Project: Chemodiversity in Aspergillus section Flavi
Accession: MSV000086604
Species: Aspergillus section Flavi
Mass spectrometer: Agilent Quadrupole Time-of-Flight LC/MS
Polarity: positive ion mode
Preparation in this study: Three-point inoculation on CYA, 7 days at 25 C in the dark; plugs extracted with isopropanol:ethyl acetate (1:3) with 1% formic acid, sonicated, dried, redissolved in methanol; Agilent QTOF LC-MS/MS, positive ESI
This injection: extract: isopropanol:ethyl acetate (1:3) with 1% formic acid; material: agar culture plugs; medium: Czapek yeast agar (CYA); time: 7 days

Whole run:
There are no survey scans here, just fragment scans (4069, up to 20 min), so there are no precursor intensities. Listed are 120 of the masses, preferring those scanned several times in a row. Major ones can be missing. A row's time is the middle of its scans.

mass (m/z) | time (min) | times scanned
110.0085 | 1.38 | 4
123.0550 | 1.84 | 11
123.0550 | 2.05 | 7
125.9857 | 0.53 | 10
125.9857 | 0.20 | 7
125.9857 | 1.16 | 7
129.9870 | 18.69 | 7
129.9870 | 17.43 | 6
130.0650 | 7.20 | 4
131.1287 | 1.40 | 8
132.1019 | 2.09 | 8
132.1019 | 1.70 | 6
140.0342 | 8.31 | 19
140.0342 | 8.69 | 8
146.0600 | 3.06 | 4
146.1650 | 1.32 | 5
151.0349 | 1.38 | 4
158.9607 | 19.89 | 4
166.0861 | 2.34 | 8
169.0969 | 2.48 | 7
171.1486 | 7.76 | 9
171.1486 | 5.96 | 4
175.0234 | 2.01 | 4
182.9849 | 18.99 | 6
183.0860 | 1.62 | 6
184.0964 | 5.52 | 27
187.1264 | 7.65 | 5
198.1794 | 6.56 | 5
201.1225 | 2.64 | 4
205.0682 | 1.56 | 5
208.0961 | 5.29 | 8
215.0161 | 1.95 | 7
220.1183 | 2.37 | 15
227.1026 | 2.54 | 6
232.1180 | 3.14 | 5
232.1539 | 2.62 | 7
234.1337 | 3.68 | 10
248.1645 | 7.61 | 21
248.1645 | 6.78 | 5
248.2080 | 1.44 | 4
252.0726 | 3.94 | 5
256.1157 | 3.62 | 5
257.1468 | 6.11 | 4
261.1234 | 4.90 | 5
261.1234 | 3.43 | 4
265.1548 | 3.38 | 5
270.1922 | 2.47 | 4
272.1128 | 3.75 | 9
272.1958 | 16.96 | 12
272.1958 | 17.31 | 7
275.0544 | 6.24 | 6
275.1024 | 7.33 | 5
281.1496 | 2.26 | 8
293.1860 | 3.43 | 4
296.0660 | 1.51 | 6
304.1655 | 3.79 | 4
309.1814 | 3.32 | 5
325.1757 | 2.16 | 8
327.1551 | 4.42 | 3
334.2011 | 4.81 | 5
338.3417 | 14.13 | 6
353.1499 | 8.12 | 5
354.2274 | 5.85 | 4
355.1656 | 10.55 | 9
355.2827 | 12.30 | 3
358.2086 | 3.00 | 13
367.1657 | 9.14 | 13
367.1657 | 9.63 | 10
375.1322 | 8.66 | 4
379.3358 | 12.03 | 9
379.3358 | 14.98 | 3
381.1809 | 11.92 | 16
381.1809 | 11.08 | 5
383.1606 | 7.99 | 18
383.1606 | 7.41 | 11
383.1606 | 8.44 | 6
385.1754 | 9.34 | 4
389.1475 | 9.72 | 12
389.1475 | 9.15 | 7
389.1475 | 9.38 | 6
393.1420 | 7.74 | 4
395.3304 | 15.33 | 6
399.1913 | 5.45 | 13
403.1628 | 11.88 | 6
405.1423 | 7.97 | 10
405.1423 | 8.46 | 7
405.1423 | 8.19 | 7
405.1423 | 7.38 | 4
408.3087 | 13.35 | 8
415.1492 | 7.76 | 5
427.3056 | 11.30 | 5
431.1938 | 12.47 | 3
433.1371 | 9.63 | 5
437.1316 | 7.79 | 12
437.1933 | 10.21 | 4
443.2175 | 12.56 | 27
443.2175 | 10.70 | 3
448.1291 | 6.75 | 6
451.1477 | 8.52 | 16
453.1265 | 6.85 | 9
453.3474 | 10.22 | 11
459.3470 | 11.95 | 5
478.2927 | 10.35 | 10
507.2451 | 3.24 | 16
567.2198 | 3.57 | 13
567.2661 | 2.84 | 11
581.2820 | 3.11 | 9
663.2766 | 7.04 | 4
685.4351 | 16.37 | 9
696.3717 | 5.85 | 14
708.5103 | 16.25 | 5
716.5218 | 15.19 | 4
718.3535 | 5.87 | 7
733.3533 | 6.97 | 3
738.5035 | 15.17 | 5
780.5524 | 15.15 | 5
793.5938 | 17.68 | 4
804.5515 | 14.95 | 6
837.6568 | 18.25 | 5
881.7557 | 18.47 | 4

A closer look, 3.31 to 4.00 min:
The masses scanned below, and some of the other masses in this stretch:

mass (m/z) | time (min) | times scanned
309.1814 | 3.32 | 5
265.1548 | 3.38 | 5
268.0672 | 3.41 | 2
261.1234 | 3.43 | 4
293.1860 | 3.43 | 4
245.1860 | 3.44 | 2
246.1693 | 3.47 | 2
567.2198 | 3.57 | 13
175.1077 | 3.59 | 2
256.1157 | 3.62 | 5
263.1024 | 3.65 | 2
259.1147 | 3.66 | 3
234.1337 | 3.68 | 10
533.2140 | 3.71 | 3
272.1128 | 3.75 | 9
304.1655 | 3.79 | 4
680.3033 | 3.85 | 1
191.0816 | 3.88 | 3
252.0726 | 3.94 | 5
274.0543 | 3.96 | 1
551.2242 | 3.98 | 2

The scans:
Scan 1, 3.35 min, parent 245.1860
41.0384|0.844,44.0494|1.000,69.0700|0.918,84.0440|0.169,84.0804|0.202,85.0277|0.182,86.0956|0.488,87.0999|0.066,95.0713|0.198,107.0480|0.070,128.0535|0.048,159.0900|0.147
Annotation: C12H25N2O3+; most likely C12H24N2O3 as [M+H]+. No structure assigned.
Peaks: 41.0384: C3H5+; 44.0494: C2H6N+; 69.0700: C5H9+; 84.0440: C4H6NO+; 84.0804: C5H10N+; 85.0277: C4H5O2+; 86.0956: C5H12N+; 107.0480: C7H7O+

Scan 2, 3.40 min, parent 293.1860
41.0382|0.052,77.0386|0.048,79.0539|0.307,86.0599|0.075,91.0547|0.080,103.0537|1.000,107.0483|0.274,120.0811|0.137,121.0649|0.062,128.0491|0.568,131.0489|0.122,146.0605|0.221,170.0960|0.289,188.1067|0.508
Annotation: C16H25N2O3+; most likely C16H24N2O3 as [M+H]+. No structure assigned.
Ranked candidates for C16H24N2O3 [M+H]+: CC(C)NCCCC(=O)NC(Cc1ccccc1)C(=O)O (0.49); CC(C)NCCCC(=O)NCC(C(=O)O)c1ccccc1 (0.13); not listed (0.38)
Peaks: 41.0382: C3H5+; 77.0386: C6H5+; 79.0539: C6H7+; 86.0599: C4H8NO+; 91.0547: C7H7+; 103.0537: C8H7+; 107.0483: C7H7O+; 120.0811: C8H10N+; 121.0649: C8H9O+; 128.0491: C9H6N+; 131.0489: C9H7O+; 146.0605: C9H8NO+; 188.1067: C12H14NO+

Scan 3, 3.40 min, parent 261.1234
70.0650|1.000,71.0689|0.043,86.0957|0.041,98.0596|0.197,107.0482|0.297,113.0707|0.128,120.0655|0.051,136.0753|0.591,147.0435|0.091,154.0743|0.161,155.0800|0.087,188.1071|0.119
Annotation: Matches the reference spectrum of cyclo(tyrosyl-prolyl). Formula C14H16N2O3, ion [M+H]+, structure O=C1NC(Cc2ccc(O)cc2)C(=O)N2CCCC12.
Peaks: 70.0650: C4H8N+ pyrrolinium (proline/pyrrolidine immonium); 98.0596: C5H8NO+; 107.0482: C7H7O+ hydroxybenzyl; 113.0707: C5H9N2O+; 136.0753: C8H10NO+ tyrosine immonium; 147.0435: C9H7O2+; 188.1071: C12H14NO+ (C2H3NO2 lost)

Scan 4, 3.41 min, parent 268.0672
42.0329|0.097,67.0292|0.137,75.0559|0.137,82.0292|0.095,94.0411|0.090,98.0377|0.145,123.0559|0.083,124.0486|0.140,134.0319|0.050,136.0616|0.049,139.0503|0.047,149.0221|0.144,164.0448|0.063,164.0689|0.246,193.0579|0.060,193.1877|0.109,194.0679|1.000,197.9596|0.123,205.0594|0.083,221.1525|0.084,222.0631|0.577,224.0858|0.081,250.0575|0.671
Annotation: Ion formula probably C9H10N5O5+.

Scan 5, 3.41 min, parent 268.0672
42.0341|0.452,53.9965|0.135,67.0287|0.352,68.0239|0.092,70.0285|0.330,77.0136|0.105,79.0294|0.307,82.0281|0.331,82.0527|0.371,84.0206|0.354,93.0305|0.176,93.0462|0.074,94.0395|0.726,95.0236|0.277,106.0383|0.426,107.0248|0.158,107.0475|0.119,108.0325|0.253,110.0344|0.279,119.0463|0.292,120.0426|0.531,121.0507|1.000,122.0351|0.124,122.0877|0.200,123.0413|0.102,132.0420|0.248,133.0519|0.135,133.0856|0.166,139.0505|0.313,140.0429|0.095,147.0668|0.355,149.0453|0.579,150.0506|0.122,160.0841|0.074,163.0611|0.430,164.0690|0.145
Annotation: Candidate ion formulas, none certain: C9H10N5O5+ 0.67. If right, neutral C9H9N5O5, [M+H]+. If C9H10N5O5+: assigned ions: 163.0611 C7H7N4O+, 149.0453 C6H5N4O+, 147.0668 C7H7N4+, 139.0505 C6H7N2O2+, 122.0351 C5H4N3O+, 121.0507 C5H5N4+, 110.0344 C4H4N3O+, 95.0236 C4H3N2O+, 94.0395 C4H4N3+, 82.0281 C4H4NO+, 79.0294 C4H3N2+, 77.0136 C4HN2+, 70.0285 C3H4NO+, 67.0287 C3H3N2+, 53.9965 C2NO+, 42.0341 C2H4N+.

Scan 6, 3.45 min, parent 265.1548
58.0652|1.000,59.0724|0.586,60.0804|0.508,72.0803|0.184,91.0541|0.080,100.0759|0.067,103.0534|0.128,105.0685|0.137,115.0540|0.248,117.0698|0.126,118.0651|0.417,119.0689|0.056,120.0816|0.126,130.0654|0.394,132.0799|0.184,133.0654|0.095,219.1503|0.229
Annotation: Composition C14H21N2O3+; not identified further.
Peaks: 58.0652: C3H8N+; 60.0804: C3H10N+; 72.0803: C4H10N+; 91.0541: C7H7+; 100.0759: C5H10NO+; 103.0534: C8H7+; 115.0540: C9H7+; 117.0698: C9H9+; 118.0651: C8H8N+; 130.0654: C9H8N+; 132.0799: C9H10N+

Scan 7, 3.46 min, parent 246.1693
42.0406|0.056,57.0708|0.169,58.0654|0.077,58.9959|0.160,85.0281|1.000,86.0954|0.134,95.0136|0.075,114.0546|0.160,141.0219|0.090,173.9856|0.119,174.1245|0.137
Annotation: Composition C12H24NO4+; not identified further.
Peaks: 58.0654: C3H8N+; 85.0281: C4H5O2+; 86.0954: C5H12N+; 114.0546: C5H8NO2+

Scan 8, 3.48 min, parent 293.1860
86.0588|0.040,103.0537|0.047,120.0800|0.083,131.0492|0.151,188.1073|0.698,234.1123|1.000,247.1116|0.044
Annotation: C16H25N2O3+; most likely C16H25N2O3 as [M]+. No structure assigned.
Ranked candidates for C16H25N2O3 [M]+: C[N+](C)(C)CCCC(=O)NC(Cc1ccccc1)C(=O)O (in silico) (0.22); not listed (0.78)
Peaks: 103.0537: C8H7+; 120.0800: C8H10N+; 131.0492: C9H7O+; 188.1073: C12H14NO+; 234.1123: C13H16NO3+ (C3H9N lost)

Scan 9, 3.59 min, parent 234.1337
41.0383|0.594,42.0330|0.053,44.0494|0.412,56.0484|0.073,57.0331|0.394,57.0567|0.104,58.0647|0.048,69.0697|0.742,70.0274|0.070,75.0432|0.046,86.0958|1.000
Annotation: C10H20NO5+; most likely C10H19NO5 as [M+H]+. No structure assigned. Class: Carboxylic acids and derivatives.
Peaks: 41.0383: C3H5+; 42.0330: C2H4N+; 44.0494: C2H6N+; 56.0484: C3H6N+; 57.0331: C3H5O+; 58.0647: C3H8N+; 69.0697: C5H9+; 75.0432: C3H7O2+; 86.0958: C5H12N+

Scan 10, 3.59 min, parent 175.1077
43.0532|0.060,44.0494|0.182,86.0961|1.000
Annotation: C7H15N2O3+; most likely C7H14N2O3 as [M+H]+. No structure assigned.
Ranked candidates for C7H14N2O3 [M+H]+: CC(C)CC(NC(N)=O)C(=O)O (0.26); CC(C)CC(N)C(=O)NC(=O)O (in silico) (0.05); not listed (0.69)
Peaks: 43.0532: C3H7+; 44.0494: C2H6N+; 86.0961: C5H12N+ (C2H3NO3 lost)

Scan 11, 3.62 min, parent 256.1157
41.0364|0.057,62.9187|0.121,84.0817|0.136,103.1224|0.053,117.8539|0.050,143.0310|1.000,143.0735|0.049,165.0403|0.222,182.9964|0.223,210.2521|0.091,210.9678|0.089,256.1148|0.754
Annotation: Comes out with scan 9, and the two masses fit one molecule, C10H19NO5, as [M+H]+ there and [M+Na]+ here. That would make the ion C10H19NNaO5+.
Peaks: 143.0310: C4H8NaO4+; 256.1148: precursor

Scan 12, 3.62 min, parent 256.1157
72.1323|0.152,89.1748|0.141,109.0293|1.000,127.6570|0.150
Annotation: Appears at about the same time as scan 9, and the two masses fit one molecule, C10H19NO5, as [M+H]+ there and [M+Na]+ here. So this ion is probably C10H19NNaO5+.

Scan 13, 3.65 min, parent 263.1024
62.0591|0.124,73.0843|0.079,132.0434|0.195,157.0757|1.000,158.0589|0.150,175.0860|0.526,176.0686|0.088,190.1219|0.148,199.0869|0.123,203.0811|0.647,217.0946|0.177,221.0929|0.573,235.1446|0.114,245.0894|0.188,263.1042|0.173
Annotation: C13H15N2O4+; most likely C13H14N2O4 as [M+H]+. No structure assigned. Class: Indoles and derivatives.
Ranked candidates for C13H14N2O4 [M+H]+: CC(=O)N1C(C(=O)O)CC2(O)c3ccccc3NC12 (0.40); 2-acetamido-3-(2-oxo-1,3-dihydroindol-3-yl)propanoic acid, CC(=O)NC(CC1C(=O)Nc2ccccc21)C(=O)O (0.16); not listed (0.44)
Peaks: 62.0591: C2H8NO+; 132.0434: C8H6NO+; 157.0757: C10H9N2+; 158.0589: C10H8NO+; 175.0860: C10H11N2O+ (C3H4O3 lost); 199.0869: C12H11N2O+ (CH2O2 + H2O lost); 203.0811: C11H11N2O2+ (C2H4O2 lost); 263.1042: precursor

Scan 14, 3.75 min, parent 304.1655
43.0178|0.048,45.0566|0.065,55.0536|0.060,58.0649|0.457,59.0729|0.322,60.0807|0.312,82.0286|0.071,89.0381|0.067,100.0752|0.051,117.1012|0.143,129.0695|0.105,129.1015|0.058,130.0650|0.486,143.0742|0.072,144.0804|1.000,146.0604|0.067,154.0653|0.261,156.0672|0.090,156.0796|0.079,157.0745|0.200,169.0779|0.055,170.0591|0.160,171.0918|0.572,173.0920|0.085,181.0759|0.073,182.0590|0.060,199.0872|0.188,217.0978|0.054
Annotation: Composition C16H22N3O3+; not identified further. This scan alone may not settle the call.
Ranked candidates for C16H22N3O3 [M]+: C[N+](C)(C)CC(=O)NC(Cc1c[nH]c2ccccc12)C(=O)O (in silico) (0.20); not listed (0.80)
Peaks: 43.0178: C2H3O+; 55.0536: C4H7+; 58.0649: C3H8N+; 60.0807: C3H10N+; 82.0286: C4H4NO+; 89.0381: C7H5+; 100.0752: C5H10NO+; 117.1012: C5H13N2O+; 129.0695: C10H9+; 129.1015: C6H13N2O+; 130.0650: C9H8N+; 144.0804: C10H10N+; 146.0604: C9H8NO+; 154.0653: C11H8N+; 156.0796: C11H10N+; 170.0591: C11H8NO+; 171.0918: C11H11N2+; 173.0920: C7H13N2O3+

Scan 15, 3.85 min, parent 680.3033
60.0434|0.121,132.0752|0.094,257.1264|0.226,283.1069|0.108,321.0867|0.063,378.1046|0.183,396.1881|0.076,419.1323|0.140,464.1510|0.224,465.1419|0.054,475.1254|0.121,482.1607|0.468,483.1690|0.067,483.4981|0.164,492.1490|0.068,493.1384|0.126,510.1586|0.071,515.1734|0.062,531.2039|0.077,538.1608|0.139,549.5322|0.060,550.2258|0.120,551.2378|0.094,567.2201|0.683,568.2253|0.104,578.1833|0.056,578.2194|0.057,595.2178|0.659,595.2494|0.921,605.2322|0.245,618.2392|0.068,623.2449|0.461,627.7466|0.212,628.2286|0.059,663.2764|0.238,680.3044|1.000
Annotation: Losses from the precursor: NH3 to 663.2764.

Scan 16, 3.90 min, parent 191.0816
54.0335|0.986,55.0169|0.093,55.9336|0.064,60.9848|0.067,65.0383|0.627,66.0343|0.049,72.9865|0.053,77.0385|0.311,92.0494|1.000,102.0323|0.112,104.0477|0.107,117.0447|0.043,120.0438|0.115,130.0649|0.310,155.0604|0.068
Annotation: Formula C10H10N2O2, ion [M+H]+. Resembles 2-[(1S)-1-hydroxyethyl]-1H-quinazolin-4-one (CC(O)c1nc(=O)c2ccccc2[nH]1) but not peak for peak; possibly an isomer.
Peaks: 54.0335: C3H4N+; 55.0169: C3H3O+; 65.0383: C5H5+; 77.0385: C6H5+; 92.0494: C6H6N+ (C4H5NO2 lost); 117.0447: C7H5N2+ (C3H6O2 lost); 120.0438: C7H6NO+ (C3H5NO lost); 130.0649: C9H8N+ (CH3NO2 lost); 155.0604: C10H7N2+ (2 H2O lost)

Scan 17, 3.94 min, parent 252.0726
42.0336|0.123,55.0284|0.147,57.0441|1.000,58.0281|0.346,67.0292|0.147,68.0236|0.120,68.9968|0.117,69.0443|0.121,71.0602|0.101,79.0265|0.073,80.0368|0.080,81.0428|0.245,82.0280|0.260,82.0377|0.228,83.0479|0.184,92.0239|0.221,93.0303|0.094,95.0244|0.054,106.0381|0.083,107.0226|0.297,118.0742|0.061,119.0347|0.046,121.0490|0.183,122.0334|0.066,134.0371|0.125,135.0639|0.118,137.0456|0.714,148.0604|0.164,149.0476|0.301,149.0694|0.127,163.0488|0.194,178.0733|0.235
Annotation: C9H10N5O4+; most likely C9H9N5O4 as [M+H]+. No structure assigned.
Peaks: 42.0336: C2H4N+; 55.0284: C2H3N2+; 57.0441: C2H5N2+; 58.0281: C2H4NO+; 67.0292: C3H3N2+; 68.9968: C3HO2+; 69.0443: C3H5N2+; 71.0602: C3H7N2+; 82.0280: C4H4NO+; 92.0239: C4H2N3+; 95.0244: C4H3N2O+; 119.0347: C5H3N4+; 137.0456: C5H5N4O+; 149.0694: C6H7N5+•; 163.0488: C8H7N2O2+ (CH3N3O2 lost)

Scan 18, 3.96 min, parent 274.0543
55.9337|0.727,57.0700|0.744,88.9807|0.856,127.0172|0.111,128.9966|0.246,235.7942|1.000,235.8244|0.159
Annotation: Elutes with scan 17, and together they fit one molecule, C9H9N5O4, as [M+H]+ there and [M+Na]+ here. That would make the ion C9H9N5NaO4+.

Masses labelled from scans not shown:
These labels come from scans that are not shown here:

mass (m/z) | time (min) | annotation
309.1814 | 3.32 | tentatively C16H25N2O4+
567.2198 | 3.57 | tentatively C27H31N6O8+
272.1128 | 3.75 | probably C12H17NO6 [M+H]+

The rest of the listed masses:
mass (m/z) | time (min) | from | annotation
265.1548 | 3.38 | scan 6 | C14H21N2O3+
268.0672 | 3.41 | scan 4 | tentatively C9H10N5O5+
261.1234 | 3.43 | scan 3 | putatively cyclo(tyrosyl-prolyl), C14H16N2O3 [M+H]+
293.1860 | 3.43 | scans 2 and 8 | probably C16H24N2O3 [M+H]+
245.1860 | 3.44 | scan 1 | probably C12H24N2O3 [M+H]+
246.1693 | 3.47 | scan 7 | C12H24NO4+
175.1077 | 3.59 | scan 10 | probably C7H14N2O3 [M+H]+
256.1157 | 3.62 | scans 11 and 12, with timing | probably [M+Na]+ of the molecule that gives 234.1337 (C10H19NO5)
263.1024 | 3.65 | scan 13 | probably C13H14N2O4 [M+H]+
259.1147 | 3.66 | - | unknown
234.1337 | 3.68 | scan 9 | probably C10H19NO5 [M+H]+
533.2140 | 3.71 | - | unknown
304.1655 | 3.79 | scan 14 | probably C16H22N3O3+
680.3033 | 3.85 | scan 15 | unknown
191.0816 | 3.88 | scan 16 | tentatively 2-[(1S)-1-hydroxyethyl]-1H-quinazolin-4-one or an isomer, C10H10N2O2 [M+H]+
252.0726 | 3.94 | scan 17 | probably C9H9N5O4 [M+H]+
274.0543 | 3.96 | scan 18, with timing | probably [M+Na]+ of the molecule that gives 252.0726 (C9H9N5O4)
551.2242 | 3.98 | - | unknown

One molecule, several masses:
- At 3.68 min, 2 masses probably come from one molecule, C10H19NO5: 234.1337 [M+H]+ and 256.1157 [M+Na]+.
- At 3.94 min, 2 masses probably come from one molecule, C9H9N5O4: 252.0726 [M+H]+ and 274.0543 [M+Na]+.